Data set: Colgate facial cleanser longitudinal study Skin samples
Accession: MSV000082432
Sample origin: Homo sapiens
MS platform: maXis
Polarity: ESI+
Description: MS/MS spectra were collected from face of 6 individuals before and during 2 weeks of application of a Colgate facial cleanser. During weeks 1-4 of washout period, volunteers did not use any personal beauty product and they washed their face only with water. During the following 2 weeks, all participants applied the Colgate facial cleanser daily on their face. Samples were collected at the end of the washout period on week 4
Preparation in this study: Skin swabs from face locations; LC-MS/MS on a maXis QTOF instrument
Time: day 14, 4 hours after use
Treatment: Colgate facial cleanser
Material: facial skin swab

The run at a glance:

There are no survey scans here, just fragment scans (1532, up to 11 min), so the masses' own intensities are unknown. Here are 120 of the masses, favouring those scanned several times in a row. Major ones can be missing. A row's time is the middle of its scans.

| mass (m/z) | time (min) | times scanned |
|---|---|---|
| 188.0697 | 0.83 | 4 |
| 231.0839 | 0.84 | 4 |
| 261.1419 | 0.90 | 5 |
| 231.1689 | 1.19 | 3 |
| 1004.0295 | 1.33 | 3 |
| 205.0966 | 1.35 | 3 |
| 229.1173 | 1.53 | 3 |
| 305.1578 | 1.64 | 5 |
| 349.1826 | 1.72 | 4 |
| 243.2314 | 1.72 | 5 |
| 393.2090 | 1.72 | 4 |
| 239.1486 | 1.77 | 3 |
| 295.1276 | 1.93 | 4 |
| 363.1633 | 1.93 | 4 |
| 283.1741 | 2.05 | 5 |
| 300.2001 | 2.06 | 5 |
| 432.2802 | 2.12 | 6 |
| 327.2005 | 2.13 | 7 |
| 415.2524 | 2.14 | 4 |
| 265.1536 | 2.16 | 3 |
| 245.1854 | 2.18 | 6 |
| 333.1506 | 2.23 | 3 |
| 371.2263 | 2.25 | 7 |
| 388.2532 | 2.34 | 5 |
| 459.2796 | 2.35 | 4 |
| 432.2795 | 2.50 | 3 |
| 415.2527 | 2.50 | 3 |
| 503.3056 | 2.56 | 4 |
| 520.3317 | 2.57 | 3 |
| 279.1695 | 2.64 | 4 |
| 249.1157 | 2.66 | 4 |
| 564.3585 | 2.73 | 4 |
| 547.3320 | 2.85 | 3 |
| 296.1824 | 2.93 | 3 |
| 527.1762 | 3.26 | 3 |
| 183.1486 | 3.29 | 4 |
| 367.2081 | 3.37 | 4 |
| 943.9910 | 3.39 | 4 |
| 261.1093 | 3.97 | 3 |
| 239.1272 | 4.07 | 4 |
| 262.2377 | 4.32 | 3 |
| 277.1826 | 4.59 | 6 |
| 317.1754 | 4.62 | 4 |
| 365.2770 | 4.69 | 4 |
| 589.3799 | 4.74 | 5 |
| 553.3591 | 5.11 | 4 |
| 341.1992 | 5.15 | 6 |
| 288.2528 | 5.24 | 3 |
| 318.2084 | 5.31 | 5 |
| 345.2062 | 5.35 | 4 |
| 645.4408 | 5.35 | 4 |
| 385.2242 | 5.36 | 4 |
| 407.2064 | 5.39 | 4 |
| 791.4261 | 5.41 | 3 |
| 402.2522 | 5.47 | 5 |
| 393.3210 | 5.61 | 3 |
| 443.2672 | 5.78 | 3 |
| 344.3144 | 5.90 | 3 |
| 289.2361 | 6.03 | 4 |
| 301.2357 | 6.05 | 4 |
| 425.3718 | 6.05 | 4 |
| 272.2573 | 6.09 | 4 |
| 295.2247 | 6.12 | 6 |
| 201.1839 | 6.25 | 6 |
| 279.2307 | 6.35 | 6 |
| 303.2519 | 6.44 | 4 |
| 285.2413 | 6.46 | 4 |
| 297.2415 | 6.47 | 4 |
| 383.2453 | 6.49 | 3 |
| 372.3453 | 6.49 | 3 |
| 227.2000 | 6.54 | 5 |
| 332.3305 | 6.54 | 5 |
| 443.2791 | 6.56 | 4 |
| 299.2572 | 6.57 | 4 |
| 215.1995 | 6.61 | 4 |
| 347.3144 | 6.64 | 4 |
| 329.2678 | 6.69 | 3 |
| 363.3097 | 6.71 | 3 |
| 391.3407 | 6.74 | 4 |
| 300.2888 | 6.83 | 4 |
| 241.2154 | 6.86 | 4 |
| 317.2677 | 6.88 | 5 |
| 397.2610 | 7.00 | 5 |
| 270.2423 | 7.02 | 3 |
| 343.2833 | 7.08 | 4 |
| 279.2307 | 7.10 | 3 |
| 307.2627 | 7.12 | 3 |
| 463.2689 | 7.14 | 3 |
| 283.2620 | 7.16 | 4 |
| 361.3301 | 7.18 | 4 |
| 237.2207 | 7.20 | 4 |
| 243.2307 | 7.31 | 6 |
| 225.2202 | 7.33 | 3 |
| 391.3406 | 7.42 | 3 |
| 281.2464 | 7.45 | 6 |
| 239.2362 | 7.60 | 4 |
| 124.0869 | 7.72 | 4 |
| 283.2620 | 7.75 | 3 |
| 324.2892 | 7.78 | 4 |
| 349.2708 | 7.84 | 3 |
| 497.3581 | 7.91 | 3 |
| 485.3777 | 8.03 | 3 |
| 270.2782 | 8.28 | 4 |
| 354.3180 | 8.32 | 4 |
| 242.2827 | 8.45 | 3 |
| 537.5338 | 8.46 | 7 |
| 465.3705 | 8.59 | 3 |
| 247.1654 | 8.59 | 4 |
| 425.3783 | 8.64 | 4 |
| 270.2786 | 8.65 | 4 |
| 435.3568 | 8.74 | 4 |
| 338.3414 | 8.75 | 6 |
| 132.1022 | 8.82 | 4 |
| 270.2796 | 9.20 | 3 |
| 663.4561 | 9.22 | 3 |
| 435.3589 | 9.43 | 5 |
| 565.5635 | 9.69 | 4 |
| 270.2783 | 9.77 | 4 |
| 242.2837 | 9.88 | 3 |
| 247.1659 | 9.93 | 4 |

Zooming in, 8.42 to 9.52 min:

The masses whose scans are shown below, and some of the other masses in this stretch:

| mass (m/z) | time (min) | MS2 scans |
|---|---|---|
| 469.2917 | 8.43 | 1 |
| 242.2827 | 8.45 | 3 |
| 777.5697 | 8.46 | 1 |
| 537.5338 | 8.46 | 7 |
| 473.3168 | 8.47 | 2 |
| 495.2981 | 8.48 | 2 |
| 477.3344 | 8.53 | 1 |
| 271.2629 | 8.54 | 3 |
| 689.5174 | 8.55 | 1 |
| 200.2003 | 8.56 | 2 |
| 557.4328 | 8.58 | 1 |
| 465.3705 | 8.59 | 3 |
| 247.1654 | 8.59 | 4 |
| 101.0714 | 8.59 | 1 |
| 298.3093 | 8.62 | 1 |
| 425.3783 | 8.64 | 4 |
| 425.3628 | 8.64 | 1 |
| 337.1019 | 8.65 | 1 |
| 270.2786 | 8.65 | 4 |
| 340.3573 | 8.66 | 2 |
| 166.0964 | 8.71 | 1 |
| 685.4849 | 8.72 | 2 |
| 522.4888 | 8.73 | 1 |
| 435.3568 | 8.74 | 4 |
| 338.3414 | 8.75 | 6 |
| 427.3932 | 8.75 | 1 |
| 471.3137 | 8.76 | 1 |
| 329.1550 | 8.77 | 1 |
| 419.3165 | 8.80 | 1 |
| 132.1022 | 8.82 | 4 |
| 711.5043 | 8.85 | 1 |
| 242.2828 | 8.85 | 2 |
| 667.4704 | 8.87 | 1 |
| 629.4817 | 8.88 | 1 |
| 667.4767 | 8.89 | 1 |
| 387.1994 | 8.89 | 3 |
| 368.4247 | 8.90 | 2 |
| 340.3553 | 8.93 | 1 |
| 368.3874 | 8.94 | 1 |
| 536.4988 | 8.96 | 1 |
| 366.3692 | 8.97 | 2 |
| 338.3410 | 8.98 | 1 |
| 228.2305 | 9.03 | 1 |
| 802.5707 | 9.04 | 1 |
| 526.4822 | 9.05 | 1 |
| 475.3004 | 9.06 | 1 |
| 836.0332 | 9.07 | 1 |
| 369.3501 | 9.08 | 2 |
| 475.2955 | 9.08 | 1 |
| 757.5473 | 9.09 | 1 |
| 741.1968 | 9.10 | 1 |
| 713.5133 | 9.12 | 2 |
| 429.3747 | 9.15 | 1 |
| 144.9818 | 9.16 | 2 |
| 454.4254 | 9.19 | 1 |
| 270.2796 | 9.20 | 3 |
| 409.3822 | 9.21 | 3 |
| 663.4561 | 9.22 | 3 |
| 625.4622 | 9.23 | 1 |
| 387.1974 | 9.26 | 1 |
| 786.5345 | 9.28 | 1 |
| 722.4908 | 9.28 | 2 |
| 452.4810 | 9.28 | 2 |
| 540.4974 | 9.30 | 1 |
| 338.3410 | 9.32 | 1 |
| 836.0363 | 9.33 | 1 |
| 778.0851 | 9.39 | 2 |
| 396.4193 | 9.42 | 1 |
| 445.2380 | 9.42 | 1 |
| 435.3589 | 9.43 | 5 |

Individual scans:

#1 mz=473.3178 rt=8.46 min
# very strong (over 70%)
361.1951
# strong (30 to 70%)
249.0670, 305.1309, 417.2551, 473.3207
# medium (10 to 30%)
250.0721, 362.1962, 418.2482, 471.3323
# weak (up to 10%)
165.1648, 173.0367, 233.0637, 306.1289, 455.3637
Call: C29H46O3P+; most likely C29H45O3P as [M+H]+. No structure assigned. (p = 0.91). Class: Benzene and substituted derivatives.
Fragment ions:
- 473.3207: precursor
- 417.2551: C25H38O3P+ (loss of C4H8)
- 361.1951: C21H30O3P+
- 305.1309: C17H22O3P+
- 249.0670: C13H14O3P+
- 173.0367: C7H10O3P+
- 165.1648: C12H21+
Ranked candidates for C29H45O3P [M+H]+:
- 25% CC(C)(C)c1ccc(OP(C)(=O)Oc2ccc(C(C)(C)C)cc2C(C)(C)C)c(C(C)(C)C)c1
- 14% bis(2,4-ditert-butylphenyl) methyl phosphite, COP(Oc1ccc(C(C)(C)C)cc1C(C)(C)C)Oc1ccc(C(C)(C)C)cc1C(C)(C)C
- 11% Cc1cc(C(C)(C)C)c(OP(O)Oc2ccc(C(C)(C)C)cc2C(C)(C)C)c(C(C)(C)C)c1
- 50% not listed

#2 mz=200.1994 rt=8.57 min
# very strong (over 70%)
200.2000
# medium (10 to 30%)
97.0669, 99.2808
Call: Best ion formula, uncertain: C12H26NO+. A better scan would help confirm this.

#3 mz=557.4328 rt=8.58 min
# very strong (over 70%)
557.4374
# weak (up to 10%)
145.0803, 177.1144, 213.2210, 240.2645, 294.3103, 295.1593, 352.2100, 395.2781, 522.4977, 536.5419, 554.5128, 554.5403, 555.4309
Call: Best ion formula, uncertain: C30H62NaO7+. Another ion of the same compound would help confirm this.

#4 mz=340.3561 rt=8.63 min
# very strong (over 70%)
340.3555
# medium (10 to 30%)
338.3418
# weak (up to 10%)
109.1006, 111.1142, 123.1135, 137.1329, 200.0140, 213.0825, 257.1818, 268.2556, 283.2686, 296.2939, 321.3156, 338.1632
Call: Best ion formula, uncertain: C22H46NO+.

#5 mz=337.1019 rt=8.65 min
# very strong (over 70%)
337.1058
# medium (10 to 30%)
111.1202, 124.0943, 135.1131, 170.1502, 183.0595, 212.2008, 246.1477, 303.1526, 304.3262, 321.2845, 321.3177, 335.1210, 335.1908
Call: Best ion formula, uncertain: C18H18NaO5+. A better scan would help confirm this. Some main peaks are unassigned, so the spectrum may be mixed.

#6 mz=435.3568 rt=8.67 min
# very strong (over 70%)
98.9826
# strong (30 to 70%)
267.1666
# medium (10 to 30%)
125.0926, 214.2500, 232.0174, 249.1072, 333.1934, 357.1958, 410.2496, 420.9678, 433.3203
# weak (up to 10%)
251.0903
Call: The ion is C24H52O4P+. A better scan would help confirm this. Some main peaks are unassigned, so the spectrum may be mixed.

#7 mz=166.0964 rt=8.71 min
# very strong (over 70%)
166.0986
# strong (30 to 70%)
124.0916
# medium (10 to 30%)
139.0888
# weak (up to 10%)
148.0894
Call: Best ion formula, uncertain: C8H12N3O+. A better scan would help confirm this.

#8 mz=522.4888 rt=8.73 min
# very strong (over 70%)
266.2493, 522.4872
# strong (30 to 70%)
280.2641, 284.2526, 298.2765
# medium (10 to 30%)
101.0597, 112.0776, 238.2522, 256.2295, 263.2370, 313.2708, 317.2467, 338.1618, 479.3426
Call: The ion is C33H64NO3+. A better scan would help confirm this.

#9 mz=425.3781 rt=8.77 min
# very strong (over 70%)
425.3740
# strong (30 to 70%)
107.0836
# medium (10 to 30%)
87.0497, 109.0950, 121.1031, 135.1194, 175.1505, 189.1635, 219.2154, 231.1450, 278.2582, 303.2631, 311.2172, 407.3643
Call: Best ion formula, uncertain: C30H49O+.

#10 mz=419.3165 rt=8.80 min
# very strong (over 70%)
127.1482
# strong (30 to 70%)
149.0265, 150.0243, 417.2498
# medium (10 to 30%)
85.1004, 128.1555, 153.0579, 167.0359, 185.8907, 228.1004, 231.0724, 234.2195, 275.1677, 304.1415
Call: Best ion formula, uncertain: C26H43O4+. Some main peaks are unassigned, so the spectrum may be mixed.

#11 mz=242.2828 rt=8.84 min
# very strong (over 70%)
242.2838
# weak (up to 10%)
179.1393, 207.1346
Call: Best ion formula, uncertain: C16H36N+. A better scan would help confirm this.

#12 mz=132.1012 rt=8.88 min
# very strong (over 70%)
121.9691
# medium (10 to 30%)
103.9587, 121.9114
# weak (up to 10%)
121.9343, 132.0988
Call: The ion is C6H14NO2+. A better scan would help confirm this. Some main peaks are unassigned, so the spectrum may be mixed.

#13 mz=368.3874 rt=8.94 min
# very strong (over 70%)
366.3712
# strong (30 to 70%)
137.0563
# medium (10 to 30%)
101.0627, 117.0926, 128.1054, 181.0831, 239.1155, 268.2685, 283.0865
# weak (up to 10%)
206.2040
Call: The ion is C24H50NO+.

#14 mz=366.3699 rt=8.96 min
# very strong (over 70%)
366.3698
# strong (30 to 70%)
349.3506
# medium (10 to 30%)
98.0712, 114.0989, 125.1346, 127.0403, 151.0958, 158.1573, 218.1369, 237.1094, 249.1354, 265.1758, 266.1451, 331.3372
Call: Best ion formula, uncertain: C24H48NO+. A better scan would help confirm this.

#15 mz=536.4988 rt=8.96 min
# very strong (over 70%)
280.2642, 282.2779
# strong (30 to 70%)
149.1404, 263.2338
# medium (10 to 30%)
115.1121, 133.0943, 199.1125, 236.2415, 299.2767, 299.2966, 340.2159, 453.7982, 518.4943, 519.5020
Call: The ion is C34H66NO3+. A better scan would help confirm this. Some main peaks are unassigned, so the spectrum may be mixed.

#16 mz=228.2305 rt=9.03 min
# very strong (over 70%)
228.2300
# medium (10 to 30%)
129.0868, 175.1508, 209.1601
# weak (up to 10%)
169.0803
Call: Best ion formula, uncertain: C14H30NO+. A better scan would help confirm this.

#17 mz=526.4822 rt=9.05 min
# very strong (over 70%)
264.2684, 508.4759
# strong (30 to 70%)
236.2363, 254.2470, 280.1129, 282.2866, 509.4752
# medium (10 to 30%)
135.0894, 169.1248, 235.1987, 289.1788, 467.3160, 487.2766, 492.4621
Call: The ion is C32H64NO4+.

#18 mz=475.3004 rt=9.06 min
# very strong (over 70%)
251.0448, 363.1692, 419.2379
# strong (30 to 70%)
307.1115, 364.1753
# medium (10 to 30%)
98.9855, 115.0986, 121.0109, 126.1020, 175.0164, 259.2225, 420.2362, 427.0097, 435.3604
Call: Best ion formula, uncertain: C28H44O4P+.

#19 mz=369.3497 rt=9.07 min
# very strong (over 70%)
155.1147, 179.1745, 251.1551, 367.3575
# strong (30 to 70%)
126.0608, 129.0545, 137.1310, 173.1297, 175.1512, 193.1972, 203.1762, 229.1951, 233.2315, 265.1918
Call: Best ion formula, uncertain: C27H45+. A better scan would help confirm this. Some main peaks are unassigned, so the spectrum may be mixed.

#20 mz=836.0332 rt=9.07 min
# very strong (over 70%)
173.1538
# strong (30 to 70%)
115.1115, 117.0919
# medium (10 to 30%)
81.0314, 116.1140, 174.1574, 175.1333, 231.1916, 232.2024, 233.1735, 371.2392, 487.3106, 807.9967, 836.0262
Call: Low-mass fragments fit 117.0919 C6H13O2+.

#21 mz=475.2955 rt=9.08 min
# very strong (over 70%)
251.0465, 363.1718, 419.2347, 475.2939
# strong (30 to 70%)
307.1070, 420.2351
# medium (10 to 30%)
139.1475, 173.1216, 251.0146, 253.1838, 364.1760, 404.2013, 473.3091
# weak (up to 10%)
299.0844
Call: [M+H]+ of C28H43O4P; best candidate, uncertain: bis(2,4-ditert-butylphenyl) hydrogen phosphate, CC(C)(C)c1ccc(OP(=O)(O)Oc2ccc(C(C)(C)C)cc2C(C)(C)C)c(C(C)(C)C)c1. (p = 0.52).
Fragment ions:
- 475.2939: precursor
- 419.2347: C24H36O4P+ (loss of C4H8)
- 363.1718: C20H28O4P+
- 307.1070: C16H20O4P+
- 251.0465: C12H12O4P+
- 139.1475: C10H19+
Ranked candidates for C28H43O4P [M+H]+:
- 52% bis(2,4-ditert-butylphenyl) hydrogen phosphate, CC(C)(C)c1ccc(OP(=O)(O)Oc2ccc(C(C)(C)C)cc2C(C)(C)C)c(C(C)(C)C)c1
- 4% bis(3,5-ditert-butylphenyl) hydrogen phosphate, CC(C)(C)c1cc(OP(=O)(O)Oc2cc(C(C)(C)C)cc(C(C)(C)C)c2)cc(C(C)(C)C)c1
- 44% not listed

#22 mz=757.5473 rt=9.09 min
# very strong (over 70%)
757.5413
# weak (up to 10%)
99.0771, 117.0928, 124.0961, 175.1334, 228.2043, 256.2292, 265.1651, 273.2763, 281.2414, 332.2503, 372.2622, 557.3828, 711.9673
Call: Best ion formula, uncertain: C40H78NaO11+. Another ion of the same compound would help confirm this.

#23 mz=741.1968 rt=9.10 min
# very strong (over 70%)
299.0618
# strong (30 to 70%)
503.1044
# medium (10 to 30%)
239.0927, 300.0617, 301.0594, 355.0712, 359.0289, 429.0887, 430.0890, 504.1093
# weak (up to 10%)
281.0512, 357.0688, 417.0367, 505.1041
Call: Likely siloxane background ion. (p = 0.95)

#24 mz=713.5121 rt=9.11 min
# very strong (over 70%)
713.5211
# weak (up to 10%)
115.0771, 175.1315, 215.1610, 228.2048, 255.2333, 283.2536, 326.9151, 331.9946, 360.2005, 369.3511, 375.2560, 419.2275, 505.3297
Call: Best ion formula, uncertain: C38H74NaO10+. Another ion of the same compound would help confirm this.

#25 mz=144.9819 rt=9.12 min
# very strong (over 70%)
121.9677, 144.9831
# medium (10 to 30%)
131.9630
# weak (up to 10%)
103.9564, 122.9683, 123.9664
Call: Best ion formula, uncertain: C5H2N2NaS+. A better scan would help confirm this.

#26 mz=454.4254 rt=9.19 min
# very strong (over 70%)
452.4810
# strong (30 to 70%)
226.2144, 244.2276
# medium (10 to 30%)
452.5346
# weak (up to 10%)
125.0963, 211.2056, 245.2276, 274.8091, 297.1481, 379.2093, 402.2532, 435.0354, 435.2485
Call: Best ion formula, uncertain: C28H56NO3+. A better scan would help confirm this.

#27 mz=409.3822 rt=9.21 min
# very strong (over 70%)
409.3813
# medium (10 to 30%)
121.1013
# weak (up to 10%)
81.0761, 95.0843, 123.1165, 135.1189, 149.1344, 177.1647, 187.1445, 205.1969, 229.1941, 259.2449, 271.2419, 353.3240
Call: Best ion formula, uncertain: C30H49+.

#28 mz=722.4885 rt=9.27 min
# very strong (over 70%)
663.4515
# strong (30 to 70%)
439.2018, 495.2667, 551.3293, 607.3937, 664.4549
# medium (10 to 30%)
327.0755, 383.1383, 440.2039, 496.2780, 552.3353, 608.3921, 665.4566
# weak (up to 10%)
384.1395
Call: Best ion formula, uncertain: C44H69NO5P+. (p = 0.58).
Fragment ions:
- 663.4515: C42H64O4P+ (loss of C2H5NO)
- 551.3293: C34H48O4P+
- 495.2667: C30H40O4P+
- 439.2018: C26H32O4P+
- 383.1383: C22H24O4P+
- 327.0755: C18H16O4P+

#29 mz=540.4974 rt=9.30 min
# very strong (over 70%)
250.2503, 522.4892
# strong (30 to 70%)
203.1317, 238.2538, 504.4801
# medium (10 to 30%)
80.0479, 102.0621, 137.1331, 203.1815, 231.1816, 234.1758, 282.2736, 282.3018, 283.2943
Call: The ion is C33H66NO4+. Some main peaks are unassigned, so the spectrum may be mixed.

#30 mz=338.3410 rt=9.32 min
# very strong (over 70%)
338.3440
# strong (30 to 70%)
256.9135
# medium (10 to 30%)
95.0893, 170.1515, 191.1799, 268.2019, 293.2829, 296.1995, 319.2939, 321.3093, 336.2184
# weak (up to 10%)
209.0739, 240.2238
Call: The ion is C22H44NO+. A better scan would help confirm this. Some main peaks are unassigned, so the spectrum may be mixed.

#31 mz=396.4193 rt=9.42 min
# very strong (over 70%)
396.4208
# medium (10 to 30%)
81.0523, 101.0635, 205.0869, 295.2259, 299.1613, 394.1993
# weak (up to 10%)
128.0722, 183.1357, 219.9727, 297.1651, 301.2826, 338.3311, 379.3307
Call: Best ion formula, uncertain: C26H54NO+. A better scan would help confirm this.

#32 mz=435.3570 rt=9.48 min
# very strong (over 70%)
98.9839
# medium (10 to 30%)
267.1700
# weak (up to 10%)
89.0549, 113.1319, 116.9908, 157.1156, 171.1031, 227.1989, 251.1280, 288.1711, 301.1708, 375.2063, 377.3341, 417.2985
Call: C24H52O4P+; most likely C24H51O4P as [M+H]+. No structure assigned. (p = 0.72). Class: Organic phosphoric acids and derivatives. A better scan would help confirm this.
Fragment ions:
- 267.1700: C12H28O4P+
- 113.1319: C8H17+
- 98.9839: H4O4P+
Ranked candidates for C24H51O4P [M+H]+:
- 27% Tris(2-ethylhexyl)phosphate, CCCCC(CC)COP(=O)(OCC(CC)CCCC)OCC(CC)CCCC
- 5% didodecyl hydrogen phosphate, CCCCCCCCCCCCOP(=O)(O)OCCCCCCCCCCCC
- 3% trioctyl phosphate, CCCCCCCCOP(=O)(OCCCCCCCC)OCCCCCCCC
- 65% not listed

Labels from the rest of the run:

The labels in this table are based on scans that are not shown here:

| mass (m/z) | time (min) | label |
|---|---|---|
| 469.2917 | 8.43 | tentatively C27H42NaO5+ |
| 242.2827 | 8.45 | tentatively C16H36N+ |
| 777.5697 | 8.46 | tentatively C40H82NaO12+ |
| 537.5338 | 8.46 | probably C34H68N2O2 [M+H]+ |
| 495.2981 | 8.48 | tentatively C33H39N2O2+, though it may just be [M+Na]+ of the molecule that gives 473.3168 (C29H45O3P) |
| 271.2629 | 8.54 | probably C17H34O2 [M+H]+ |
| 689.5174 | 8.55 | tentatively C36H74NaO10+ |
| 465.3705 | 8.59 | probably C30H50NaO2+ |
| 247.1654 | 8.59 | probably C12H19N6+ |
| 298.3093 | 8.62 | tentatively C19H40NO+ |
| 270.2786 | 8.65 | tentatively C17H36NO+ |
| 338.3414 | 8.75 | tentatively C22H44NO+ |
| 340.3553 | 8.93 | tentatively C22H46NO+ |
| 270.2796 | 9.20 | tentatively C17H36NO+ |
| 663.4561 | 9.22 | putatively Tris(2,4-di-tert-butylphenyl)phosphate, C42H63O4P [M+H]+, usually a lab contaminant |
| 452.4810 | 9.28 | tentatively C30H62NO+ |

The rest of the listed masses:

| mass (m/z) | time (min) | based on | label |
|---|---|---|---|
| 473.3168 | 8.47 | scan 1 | probably C29H45O3P [M+H]+ |
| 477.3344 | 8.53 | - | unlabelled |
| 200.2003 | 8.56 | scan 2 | tentatively C12H26NO+ |
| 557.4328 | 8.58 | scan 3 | tentatively C30H62NaO7+ |
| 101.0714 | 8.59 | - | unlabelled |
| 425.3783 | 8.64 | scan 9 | tentatively C30H49O+ |
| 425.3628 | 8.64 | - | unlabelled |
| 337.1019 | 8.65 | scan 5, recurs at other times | tentatively C18H18NaO5+ (the spectrum may be mixed) (perhaps background, or a peak's tail) |
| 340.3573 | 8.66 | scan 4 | tentatively C22H46NO+ |
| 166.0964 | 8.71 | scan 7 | tentatively C8H12N3O+ |
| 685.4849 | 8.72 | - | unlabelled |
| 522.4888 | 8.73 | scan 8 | probably C33H64NO3+ |
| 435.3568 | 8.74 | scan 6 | probably C24H52O4P+ (the spectrum may be mixed) |
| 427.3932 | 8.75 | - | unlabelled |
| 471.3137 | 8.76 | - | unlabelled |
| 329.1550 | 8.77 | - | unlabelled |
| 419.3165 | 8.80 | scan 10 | tentatively C26H43O4+ (the spectrum may be mixed) |
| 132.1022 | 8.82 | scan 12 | probably C6H14NO2+ (the spectrum may be mixed) |
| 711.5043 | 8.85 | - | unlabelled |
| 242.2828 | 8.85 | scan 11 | tentatively C16H36N+ |
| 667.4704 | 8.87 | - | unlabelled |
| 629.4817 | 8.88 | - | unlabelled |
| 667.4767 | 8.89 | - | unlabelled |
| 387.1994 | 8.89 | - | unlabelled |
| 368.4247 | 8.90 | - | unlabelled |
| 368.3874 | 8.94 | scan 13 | probably C24H50NO+ |
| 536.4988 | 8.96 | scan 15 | probably C34H66NO3+ (the spectrum may be mixed) |
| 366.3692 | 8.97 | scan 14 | tentatively C24H48NO+ |
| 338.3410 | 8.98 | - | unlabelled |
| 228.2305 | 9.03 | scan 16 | tentatively C14H30NO+ |
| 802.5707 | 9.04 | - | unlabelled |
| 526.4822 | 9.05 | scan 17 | probably C32H64NO4+ |
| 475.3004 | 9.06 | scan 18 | tentatively C28H44O4P+ |
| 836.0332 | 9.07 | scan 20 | unlabelled |
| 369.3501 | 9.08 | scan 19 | tentatively C27H45+ (the spectrum may be mixed) |
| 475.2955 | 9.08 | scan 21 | tentatively bis(2,4-ditert-butylphenyl) hydrogen phosphate, C28H43O4P [M+H]+, usually a lab contaminant |
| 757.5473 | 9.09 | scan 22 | tentatively C40H78NaO11+ |
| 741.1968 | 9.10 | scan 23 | probably a siloxane background ion |
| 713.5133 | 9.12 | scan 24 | tentatively C38H74NaO10+ |
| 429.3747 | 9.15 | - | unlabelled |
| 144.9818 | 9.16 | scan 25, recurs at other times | tentatively C5H2N2NaS+ (perhaps background, or a peak's tail) |
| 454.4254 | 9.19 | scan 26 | tentatively C28H56NO3+ |
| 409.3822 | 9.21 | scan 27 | tentatively C30H49+ |
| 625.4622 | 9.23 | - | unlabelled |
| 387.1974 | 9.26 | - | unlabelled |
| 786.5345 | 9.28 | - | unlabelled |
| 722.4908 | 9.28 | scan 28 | tentatively C44H69NO5P+ |
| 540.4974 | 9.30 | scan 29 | probably C33H66NO4+ (the spectrum may be mixed) |
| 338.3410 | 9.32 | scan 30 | probably C22H44NO+ (the spectrum may be mixed) |
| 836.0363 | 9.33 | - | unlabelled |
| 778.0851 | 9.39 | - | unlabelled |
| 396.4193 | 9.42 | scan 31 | tentatively C26H54NO+ |
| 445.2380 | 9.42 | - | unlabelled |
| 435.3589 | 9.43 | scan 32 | probably C24H51O4P [M+H]+ |